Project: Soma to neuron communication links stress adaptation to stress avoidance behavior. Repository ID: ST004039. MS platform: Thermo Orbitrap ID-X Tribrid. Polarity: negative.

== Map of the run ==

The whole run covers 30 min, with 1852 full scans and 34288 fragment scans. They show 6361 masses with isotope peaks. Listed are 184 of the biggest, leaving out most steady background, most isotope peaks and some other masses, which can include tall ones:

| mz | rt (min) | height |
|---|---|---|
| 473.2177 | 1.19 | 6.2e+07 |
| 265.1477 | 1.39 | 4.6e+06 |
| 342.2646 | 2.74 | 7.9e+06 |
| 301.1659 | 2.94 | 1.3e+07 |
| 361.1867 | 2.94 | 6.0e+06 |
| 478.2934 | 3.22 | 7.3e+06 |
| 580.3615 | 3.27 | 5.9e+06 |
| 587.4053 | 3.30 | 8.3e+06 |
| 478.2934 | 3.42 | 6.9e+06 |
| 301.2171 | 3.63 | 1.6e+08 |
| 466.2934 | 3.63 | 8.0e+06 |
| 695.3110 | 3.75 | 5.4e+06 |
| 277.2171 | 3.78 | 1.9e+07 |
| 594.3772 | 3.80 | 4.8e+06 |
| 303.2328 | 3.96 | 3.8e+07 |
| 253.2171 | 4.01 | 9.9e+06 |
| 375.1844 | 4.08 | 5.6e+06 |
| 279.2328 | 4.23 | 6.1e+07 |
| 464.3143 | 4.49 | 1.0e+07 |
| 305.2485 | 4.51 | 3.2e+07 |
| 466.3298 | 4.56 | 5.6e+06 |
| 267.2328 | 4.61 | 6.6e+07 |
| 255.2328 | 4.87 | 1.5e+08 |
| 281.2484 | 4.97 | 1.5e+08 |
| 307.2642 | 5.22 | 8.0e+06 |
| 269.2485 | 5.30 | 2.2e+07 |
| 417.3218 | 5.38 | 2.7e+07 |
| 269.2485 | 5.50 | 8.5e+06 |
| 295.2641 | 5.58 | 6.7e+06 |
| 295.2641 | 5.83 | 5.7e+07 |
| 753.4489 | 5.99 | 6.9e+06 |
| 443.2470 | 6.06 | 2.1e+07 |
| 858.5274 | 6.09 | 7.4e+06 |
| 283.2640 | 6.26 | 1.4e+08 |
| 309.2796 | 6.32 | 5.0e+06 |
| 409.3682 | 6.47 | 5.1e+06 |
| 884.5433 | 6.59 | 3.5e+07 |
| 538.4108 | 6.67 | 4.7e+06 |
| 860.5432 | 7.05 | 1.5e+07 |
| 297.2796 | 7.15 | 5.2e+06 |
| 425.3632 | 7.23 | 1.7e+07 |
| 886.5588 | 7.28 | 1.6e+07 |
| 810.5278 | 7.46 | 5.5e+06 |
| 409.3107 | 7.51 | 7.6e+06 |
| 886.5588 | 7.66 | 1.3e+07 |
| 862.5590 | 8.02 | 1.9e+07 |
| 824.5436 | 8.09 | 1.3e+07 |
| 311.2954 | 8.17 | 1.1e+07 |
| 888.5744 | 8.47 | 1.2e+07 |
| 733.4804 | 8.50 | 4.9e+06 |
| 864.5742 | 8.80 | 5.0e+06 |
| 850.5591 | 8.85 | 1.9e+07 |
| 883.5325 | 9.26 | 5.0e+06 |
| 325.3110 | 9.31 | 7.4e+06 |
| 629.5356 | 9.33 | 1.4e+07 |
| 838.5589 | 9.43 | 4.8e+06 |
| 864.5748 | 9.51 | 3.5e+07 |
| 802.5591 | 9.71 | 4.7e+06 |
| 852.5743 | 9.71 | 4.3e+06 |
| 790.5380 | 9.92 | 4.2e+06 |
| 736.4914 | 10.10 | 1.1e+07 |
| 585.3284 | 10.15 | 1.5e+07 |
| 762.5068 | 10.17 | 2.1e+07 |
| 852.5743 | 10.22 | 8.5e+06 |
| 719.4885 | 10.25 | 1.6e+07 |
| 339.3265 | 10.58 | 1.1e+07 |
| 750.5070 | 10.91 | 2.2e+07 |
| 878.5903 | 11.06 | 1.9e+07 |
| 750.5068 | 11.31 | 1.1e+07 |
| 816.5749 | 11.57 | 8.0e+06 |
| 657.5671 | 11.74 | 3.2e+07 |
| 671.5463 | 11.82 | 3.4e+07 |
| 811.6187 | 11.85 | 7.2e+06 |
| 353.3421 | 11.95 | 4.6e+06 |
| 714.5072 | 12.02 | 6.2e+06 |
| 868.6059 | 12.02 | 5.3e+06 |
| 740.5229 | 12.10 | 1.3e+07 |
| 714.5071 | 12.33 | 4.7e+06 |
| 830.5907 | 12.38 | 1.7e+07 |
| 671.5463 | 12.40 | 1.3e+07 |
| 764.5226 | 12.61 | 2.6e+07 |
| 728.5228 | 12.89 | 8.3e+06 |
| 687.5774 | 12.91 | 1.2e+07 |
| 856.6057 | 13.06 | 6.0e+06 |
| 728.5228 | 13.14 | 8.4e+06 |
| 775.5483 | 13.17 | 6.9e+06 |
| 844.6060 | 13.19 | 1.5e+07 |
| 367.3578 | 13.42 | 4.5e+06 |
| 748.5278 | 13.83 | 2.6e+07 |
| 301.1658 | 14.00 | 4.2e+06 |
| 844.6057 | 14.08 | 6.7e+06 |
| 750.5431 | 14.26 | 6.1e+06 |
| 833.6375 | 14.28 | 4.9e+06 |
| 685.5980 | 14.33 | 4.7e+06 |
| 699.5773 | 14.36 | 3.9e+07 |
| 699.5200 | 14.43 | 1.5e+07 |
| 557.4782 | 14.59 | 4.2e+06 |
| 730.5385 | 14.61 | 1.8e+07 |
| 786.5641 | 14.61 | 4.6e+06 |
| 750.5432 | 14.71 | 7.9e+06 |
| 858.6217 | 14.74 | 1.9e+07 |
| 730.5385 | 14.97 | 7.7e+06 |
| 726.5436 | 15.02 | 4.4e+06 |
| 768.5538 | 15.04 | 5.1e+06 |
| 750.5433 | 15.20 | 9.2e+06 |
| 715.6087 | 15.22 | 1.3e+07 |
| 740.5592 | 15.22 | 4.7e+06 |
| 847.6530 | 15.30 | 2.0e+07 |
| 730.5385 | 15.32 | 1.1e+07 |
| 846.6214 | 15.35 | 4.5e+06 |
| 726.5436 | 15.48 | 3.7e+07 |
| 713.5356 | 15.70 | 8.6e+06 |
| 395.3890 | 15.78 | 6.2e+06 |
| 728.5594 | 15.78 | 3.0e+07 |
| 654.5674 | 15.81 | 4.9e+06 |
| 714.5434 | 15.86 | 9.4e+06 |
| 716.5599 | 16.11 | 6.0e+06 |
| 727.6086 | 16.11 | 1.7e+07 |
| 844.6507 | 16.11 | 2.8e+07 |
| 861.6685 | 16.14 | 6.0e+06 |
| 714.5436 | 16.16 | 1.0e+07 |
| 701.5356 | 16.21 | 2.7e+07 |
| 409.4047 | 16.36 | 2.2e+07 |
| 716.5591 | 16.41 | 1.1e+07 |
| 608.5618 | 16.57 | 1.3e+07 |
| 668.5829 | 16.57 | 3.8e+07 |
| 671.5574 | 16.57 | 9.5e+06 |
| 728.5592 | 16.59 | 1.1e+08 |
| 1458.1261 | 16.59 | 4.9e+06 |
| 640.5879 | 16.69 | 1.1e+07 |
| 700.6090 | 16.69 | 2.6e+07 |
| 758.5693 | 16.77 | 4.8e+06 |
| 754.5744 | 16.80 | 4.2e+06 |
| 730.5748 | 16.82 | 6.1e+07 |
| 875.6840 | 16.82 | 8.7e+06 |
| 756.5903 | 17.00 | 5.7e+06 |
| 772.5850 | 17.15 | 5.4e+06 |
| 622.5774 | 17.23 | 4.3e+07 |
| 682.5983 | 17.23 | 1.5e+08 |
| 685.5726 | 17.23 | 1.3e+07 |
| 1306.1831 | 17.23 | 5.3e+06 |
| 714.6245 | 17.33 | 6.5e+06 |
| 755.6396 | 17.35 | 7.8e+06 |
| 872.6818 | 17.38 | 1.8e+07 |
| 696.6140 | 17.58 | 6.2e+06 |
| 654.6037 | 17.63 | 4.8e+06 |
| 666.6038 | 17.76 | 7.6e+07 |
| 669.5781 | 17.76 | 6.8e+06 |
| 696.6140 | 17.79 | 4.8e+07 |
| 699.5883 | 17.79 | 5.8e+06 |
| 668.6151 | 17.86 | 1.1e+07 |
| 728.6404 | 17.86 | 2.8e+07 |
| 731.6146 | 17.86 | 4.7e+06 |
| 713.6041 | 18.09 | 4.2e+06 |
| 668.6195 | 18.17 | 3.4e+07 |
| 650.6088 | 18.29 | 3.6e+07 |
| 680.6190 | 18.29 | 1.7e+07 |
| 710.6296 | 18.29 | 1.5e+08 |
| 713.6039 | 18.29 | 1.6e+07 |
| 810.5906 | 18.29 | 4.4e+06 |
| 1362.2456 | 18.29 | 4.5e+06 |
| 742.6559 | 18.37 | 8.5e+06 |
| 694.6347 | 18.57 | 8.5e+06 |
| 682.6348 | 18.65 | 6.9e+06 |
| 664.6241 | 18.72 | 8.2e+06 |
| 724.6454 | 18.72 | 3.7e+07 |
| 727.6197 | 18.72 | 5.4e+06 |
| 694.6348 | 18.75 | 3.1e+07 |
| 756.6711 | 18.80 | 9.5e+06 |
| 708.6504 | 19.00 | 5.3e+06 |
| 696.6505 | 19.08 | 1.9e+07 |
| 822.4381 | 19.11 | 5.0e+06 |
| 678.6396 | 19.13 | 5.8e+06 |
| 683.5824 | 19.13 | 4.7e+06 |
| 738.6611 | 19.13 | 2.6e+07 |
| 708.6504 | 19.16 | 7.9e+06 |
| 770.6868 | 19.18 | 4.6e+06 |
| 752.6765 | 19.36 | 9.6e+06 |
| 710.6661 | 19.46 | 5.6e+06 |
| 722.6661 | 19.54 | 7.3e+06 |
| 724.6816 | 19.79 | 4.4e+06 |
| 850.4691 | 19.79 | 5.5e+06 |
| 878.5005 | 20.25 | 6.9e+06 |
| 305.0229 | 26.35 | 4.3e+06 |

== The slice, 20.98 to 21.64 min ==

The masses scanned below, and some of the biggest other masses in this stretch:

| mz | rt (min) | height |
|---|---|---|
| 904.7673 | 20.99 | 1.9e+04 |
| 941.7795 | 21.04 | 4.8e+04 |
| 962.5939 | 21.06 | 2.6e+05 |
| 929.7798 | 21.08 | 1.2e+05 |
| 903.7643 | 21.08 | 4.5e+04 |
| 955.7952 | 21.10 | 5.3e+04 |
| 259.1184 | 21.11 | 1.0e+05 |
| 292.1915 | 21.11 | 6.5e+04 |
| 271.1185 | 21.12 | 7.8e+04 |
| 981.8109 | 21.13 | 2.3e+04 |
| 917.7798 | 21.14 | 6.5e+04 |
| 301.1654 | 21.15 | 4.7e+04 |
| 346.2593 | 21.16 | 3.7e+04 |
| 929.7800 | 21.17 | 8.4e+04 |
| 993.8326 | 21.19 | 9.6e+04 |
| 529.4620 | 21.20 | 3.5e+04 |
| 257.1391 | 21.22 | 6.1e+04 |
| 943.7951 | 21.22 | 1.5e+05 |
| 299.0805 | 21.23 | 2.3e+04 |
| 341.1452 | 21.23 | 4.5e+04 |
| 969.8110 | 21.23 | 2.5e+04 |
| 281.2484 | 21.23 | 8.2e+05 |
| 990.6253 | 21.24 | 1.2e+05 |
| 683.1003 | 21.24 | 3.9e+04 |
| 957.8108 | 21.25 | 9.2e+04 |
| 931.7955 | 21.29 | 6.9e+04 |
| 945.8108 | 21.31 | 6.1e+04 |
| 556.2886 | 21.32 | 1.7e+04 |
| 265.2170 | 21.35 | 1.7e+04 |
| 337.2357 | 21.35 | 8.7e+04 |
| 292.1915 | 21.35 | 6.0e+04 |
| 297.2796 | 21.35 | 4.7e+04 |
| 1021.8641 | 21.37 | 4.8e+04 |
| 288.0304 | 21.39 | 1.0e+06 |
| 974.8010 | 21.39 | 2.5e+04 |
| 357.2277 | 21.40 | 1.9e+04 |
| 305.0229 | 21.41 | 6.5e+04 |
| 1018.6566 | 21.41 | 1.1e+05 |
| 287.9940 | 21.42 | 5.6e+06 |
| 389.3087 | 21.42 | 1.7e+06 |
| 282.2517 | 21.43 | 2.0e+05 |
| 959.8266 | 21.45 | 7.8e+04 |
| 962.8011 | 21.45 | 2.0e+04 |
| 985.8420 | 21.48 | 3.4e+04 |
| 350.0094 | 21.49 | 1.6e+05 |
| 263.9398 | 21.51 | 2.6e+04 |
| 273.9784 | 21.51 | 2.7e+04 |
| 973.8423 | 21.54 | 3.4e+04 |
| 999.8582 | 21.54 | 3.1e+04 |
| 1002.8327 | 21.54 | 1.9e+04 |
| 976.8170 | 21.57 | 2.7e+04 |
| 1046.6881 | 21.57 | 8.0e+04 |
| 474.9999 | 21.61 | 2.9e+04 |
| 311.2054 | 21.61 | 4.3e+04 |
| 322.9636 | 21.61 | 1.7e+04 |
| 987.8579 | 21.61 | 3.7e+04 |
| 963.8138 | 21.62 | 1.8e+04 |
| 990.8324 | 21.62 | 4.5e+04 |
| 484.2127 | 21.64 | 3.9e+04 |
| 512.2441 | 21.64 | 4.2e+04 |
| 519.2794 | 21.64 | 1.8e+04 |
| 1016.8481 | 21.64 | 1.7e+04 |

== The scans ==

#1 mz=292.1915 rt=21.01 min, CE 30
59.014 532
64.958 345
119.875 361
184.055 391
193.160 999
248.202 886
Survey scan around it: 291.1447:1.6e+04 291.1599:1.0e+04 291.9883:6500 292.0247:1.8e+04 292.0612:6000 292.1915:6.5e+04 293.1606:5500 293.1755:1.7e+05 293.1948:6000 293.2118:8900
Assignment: Composition C17H26NO3-; not identified further.
Peaks:
  m/z 59.014 C2H3O2-
  m/z 193.160 C13H21O-
  m/z 248.202 C16H26NO-

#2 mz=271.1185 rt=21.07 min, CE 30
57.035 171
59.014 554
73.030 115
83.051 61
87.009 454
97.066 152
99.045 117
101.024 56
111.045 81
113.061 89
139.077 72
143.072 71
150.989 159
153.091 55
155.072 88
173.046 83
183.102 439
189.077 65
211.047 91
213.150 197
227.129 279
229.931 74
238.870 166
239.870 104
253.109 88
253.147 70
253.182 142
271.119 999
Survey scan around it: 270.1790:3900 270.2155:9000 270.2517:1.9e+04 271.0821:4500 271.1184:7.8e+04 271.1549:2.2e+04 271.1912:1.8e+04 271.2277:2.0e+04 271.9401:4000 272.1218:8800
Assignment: Composition C13H19O6-; not identified further.
Peaks:
  m/z 57.035 C3H5O-
  m/z 59.014 C2H3O2-
  m/z 73.030 C3H5O2-
  m/z 83.051 C5H7O-
  m/z 87.009 C3H3O3-
  m/z 97.066 C6H9O-
  m/z 99.045 C5H7O2-
  m/z 101.024 C4H5O3-
  m/z 111.045 C6H7O2-
  m/z 113.061 C6H9O2-
  m/z 139.077 C8H11O2-
  m/z 143.072 C7H11O3-
  m/z 153.091 C9H13O2-
  m/z 155.072 C8H11O3-
  m/z 173.046 C7H9O5-
  m/z 183.102 C10H15O3-
  m/z 189.077 C8H13O5-
  m/z 227.129 C12H19O4-
  m/z 253.109 C13H17O5-
  m/z 271.119 C13H19O6- (precursor)

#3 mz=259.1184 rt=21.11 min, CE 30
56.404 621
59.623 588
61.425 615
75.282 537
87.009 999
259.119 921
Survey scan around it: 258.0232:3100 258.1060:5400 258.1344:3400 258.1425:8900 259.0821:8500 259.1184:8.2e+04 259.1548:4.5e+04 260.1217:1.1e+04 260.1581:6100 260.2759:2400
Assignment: Composition C12H19O6-; not identified further. A better scan would help confirm this.

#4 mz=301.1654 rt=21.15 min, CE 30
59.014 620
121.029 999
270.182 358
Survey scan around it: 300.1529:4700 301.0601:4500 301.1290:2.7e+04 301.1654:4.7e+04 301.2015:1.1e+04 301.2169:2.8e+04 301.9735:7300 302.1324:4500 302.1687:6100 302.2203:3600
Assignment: Composition C15H25O6-; not identified further.
Peaks:
  m/z 59.014 C2H3O2-
  m/z 121.029 C7H5O2-

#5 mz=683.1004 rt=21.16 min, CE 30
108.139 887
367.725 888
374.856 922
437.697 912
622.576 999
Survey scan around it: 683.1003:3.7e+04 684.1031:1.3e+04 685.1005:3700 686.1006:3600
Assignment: Reads as inorganic or metal-containing ion.

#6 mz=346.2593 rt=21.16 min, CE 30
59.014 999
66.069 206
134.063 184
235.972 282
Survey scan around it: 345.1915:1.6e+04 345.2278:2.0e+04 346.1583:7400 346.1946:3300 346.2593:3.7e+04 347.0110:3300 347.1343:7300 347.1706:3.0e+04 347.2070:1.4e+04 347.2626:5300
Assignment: Composition C18H36NO5-; not identified further.
Peaks:
  m/z 59.014 C2H3O2-

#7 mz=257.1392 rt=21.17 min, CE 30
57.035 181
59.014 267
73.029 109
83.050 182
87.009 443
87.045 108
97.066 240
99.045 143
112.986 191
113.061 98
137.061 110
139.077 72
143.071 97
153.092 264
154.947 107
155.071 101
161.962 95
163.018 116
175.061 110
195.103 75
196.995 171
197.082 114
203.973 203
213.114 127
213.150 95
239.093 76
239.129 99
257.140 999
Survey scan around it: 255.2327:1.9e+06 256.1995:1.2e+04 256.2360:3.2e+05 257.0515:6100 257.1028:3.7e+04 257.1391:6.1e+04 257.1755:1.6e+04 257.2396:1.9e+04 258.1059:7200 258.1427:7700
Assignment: Composition C13H21O5-; not identified further.
Peaks:
  m/z 57.035 C3H5O-
  m/z 59.014 C2H3O2-
  m/z 73.029 C3H5O2-
  m/z 83.050 C5H7O-
  m/z 87.009 C3H3O3-
  m/z 87.045 C4H7O2-
  m/z 97.066 C6H9O-
  m/z 99.045 C5H7O2-
  m/z 113.061 C6H9O2-
  m/z 137.061 C8H9O2-
  m/z 139.077 C8H11O2-
  m/z 143.071 C7H11O3-
  m/z 153.092 C9H13O2-
  m/z 155.071 C8H11O3-
  m/z 175.061 C7H11O5-
  m/z 195.103 C11H15O3-
  m/z 197.082 C10H13O4-
  m/z 213.114 C11H17O4-
  m/z 213.150 C12H21O3-
  m/z 239.129 C13H19O4-
  m/z 257.140 C13H21O5- (precursor)

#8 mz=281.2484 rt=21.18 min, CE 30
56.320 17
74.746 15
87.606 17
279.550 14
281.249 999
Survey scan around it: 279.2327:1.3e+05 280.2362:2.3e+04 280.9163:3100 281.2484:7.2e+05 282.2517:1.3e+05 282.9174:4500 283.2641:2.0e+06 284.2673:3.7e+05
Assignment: Ion formula probably C18H33O2-. Possibly formed in the source.

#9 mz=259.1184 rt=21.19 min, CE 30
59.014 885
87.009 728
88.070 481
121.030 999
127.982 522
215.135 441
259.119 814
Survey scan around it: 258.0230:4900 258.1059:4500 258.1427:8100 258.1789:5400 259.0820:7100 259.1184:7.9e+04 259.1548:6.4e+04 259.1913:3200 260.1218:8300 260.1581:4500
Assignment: Composition C12H19O6-; not identified further.
Peaks:
  m/z 59.014 C2H3O2-
  m/z 87.009 C3H3O3-
  m/z 121.030 C7H5O2-
  m/z 259.119 C12H19O6- (precursor)

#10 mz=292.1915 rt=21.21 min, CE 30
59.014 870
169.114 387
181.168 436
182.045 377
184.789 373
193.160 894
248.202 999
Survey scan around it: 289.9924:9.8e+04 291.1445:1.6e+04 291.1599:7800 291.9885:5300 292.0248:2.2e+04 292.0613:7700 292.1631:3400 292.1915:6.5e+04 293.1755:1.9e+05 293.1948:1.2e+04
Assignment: Composition C17H26NO3-; not identified further.
Peaks:
  m/z 59.014 C2H3O2-
  m/z 193.160 C13H21O-
  m/z 248.202 C16H26NO-

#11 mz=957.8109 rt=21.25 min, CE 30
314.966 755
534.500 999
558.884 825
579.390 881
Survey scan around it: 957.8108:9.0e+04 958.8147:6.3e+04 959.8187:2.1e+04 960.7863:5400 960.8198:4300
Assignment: Ion formula probably C60H109O8-.
Peaks:
  m/z 579.390 C33H55O8-

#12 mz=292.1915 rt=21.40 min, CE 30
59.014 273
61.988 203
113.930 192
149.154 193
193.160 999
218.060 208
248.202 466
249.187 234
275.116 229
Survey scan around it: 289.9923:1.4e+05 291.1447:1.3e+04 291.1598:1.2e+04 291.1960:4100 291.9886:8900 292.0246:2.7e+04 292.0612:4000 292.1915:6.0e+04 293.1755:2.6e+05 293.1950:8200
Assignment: Composition C17H26NO3-; not identified further. A better scan would help confirm this.
Peaks:
  m/z 59.014 C2H3O2-
  m/z 193.160 C13H21O-
  m/z 248.202 C16H26NO-
  m/z 249.187 C16H25O2-

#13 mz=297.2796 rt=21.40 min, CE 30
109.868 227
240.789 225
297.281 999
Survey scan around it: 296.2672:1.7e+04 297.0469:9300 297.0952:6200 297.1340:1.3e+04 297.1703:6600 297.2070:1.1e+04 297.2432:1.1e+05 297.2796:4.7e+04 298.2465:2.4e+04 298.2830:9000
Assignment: Ion formula probably C19H37O2-. A better scan would help confirm this. The spectrum may be mixed.

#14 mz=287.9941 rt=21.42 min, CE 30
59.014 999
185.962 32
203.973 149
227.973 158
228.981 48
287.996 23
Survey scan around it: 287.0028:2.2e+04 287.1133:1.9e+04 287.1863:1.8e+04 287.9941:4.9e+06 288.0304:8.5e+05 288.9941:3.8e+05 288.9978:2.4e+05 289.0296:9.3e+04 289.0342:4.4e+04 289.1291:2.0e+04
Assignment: Precursor loses C2H4O2 to 227.973. Candidate ion formulas, none certain: C8H8N3O5P2- 0.63; C6H11NO8PS- 0.12. The first would be C8H9N3O5P2 as [M-H]-. Under C8H8N3O5P2-: fragment formulas: 227.973 C6H4N3O3P2-, 203.973 C4H4N3O3P2-, 59.014 C2H3O2-.

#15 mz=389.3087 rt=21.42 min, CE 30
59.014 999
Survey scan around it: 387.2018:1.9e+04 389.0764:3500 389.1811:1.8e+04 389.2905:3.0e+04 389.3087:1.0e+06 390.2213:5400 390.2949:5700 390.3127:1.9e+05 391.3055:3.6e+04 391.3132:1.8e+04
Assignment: Candidate ion formulas, none certain: C22H45O3S- 0.53. The first would be C22H46O3S as [M-H]-.

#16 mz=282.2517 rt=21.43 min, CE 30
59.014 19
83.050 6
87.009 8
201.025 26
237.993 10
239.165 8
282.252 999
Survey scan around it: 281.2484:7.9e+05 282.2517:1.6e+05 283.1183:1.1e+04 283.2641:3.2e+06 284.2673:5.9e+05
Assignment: No confident match or formula.

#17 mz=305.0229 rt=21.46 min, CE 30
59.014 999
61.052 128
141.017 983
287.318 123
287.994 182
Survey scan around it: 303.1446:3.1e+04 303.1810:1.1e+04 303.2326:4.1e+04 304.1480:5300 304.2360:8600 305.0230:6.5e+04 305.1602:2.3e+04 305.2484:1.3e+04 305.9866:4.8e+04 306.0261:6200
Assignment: Probably not a sample metabolite as such: salt cluster ion, C8H12O8Na3-.

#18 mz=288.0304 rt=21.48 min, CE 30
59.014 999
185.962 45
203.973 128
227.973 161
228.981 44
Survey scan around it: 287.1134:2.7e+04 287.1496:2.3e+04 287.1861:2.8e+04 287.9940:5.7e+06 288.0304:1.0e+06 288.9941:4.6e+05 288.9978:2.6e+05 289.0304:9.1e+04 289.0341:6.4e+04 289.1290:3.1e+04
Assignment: Candidate ion formulas, none certain: C7H15NO7PS- 0.11. The spectrum may be mixed.

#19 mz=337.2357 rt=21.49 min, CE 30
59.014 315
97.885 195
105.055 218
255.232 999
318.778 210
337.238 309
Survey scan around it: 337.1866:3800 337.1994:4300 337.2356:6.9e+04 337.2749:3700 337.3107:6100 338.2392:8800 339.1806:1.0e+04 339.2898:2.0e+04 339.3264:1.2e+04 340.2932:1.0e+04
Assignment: Likely formula C17H34O2 ([M-H+HCOONa]-, ion C18H34NaO4-). This ion alone may not settle the call.
Peaks:
  m/z 59.014 C2H3O2-
  m/z 105.055 C4H9O3-
  m/z 255.232 C16H31O2-
  m/z 337.238 C18H34NaO4- (precursor)

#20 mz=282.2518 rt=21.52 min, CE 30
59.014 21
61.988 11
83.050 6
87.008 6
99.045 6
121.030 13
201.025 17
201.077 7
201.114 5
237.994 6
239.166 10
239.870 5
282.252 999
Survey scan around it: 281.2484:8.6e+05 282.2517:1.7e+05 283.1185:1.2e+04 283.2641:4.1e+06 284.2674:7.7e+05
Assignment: Not annotated.

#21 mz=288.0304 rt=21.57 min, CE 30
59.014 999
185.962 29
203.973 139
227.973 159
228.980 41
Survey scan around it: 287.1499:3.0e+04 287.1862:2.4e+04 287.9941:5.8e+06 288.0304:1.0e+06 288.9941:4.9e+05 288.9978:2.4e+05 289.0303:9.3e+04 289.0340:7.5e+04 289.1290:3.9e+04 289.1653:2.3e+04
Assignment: Candidate ion formulas, none certain: C7H15NO7PS- 0.11. The spectrum may be mixed.

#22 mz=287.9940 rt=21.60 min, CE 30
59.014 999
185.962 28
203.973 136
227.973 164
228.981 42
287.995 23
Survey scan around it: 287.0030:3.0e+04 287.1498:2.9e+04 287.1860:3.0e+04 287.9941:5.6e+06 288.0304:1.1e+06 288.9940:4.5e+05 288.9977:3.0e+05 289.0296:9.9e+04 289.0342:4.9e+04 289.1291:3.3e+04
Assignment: Precursor loses C2H4O2 to 227.973. Candidate ion formulas, none certain: C8H8N3O5P2- 0.62. The first would be C8H9N3O5P2 as [M-H]-. Under C8H8N3O5P2-: fragment formulas: 227.973 C6H4N3O3P2-, 203.973 C4H4N3O3P2-, 59.014 C2H3O2-.

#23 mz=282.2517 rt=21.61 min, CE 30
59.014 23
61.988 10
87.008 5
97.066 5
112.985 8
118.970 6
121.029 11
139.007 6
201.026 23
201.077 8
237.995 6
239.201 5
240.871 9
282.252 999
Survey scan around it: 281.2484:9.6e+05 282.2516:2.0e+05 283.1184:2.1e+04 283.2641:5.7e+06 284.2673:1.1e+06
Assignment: Unassigned.

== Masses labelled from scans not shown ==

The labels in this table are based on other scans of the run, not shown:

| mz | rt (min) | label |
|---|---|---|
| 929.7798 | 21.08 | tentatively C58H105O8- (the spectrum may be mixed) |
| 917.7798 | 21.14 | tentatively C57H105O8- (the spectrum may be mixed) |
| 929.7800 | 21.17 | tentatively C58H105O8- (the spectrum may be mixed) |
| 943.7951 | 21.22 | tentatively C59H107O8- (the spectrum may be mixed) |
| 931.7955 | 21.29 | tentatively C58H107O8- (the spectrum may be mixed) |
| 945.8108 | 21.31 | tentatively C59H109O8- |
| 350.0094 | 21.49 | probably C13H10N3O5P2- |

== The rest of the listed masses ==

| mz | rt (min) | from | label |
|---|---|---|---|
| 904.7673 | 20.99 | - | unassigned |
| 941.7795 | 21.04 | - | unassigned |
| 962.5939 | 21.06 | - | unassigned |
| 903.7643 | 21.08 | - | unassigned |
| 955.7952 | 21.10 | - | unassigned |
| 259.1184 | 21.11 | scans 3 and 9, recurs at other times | probably C12H19O6- (perhaps background, or a peak's tail) |
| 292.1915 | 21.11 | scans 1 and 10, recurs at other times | C17H26NO3- (perhaps background, or a peak's tail) |
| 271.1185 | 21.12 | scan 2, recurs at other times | C13H19O6- (perhaps background, or a peak's tail) |
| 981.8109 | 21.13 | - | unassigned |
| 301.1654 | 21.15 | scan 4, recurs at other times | C15H25O6- (perhaps background, or a peak's tail) |
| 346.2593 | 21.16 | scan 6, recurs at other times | C18H36NO5- (perhaps background, or a peak's tail) |
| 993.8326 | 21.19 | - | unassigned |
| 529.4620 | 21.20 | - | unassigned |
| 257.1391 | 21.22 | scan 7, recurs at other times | C13H21O5- (perhaps background, or a peak's tail) |
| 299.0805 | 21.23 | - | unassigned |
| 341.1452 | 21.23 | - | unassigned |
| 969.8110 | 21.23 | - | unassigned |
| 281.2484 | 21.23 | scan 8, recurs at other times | tentatively C18H33O2- (perhaps background, or a peak's tail) |
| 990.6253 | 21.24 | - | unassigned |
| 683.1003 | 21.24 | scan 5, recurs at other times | probably an inorganic or metal-containing ion (perhaps background, or a peak's tail) |
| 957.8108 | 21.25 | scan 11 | tentatively C60H109O8- |
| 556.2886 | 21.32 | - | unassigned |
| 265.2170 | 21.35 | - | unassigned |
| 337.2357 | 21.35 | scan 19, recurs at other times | probably C17H34O2 [M-H+HCOONa]- (perhaps background, or a peak's tail) |
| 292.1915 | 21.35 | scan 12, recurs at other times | probably C17H26NO3- (perhaps background, or a peak's tail) |
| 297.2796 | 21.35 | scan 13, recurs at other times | tentatively C19H37O2- (the spectrum may be mixed) (perhaps background, or a peak's tail) |
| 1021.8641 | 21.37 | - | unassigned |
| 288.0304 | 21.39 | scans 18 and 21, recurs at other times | unassigned (perhaps background, or a peak's tail) |
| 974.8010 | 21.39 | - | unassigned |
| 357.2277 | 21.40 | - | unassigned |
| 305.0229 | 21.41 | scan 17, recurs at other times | probably a salt cluster ion (perhaps background, or a peak's tail) |
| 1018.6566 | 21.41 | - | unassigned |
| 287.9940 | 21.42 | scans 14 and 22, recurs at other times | unassigned (perhaps background, or a peak's tail) |
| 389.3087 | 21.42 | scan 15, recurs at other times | unassigned (perhaps background, or a peak's tail) |
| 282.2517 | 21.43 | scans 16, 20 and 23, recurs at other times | unassigned (perhaps background, or a peak's tail) |
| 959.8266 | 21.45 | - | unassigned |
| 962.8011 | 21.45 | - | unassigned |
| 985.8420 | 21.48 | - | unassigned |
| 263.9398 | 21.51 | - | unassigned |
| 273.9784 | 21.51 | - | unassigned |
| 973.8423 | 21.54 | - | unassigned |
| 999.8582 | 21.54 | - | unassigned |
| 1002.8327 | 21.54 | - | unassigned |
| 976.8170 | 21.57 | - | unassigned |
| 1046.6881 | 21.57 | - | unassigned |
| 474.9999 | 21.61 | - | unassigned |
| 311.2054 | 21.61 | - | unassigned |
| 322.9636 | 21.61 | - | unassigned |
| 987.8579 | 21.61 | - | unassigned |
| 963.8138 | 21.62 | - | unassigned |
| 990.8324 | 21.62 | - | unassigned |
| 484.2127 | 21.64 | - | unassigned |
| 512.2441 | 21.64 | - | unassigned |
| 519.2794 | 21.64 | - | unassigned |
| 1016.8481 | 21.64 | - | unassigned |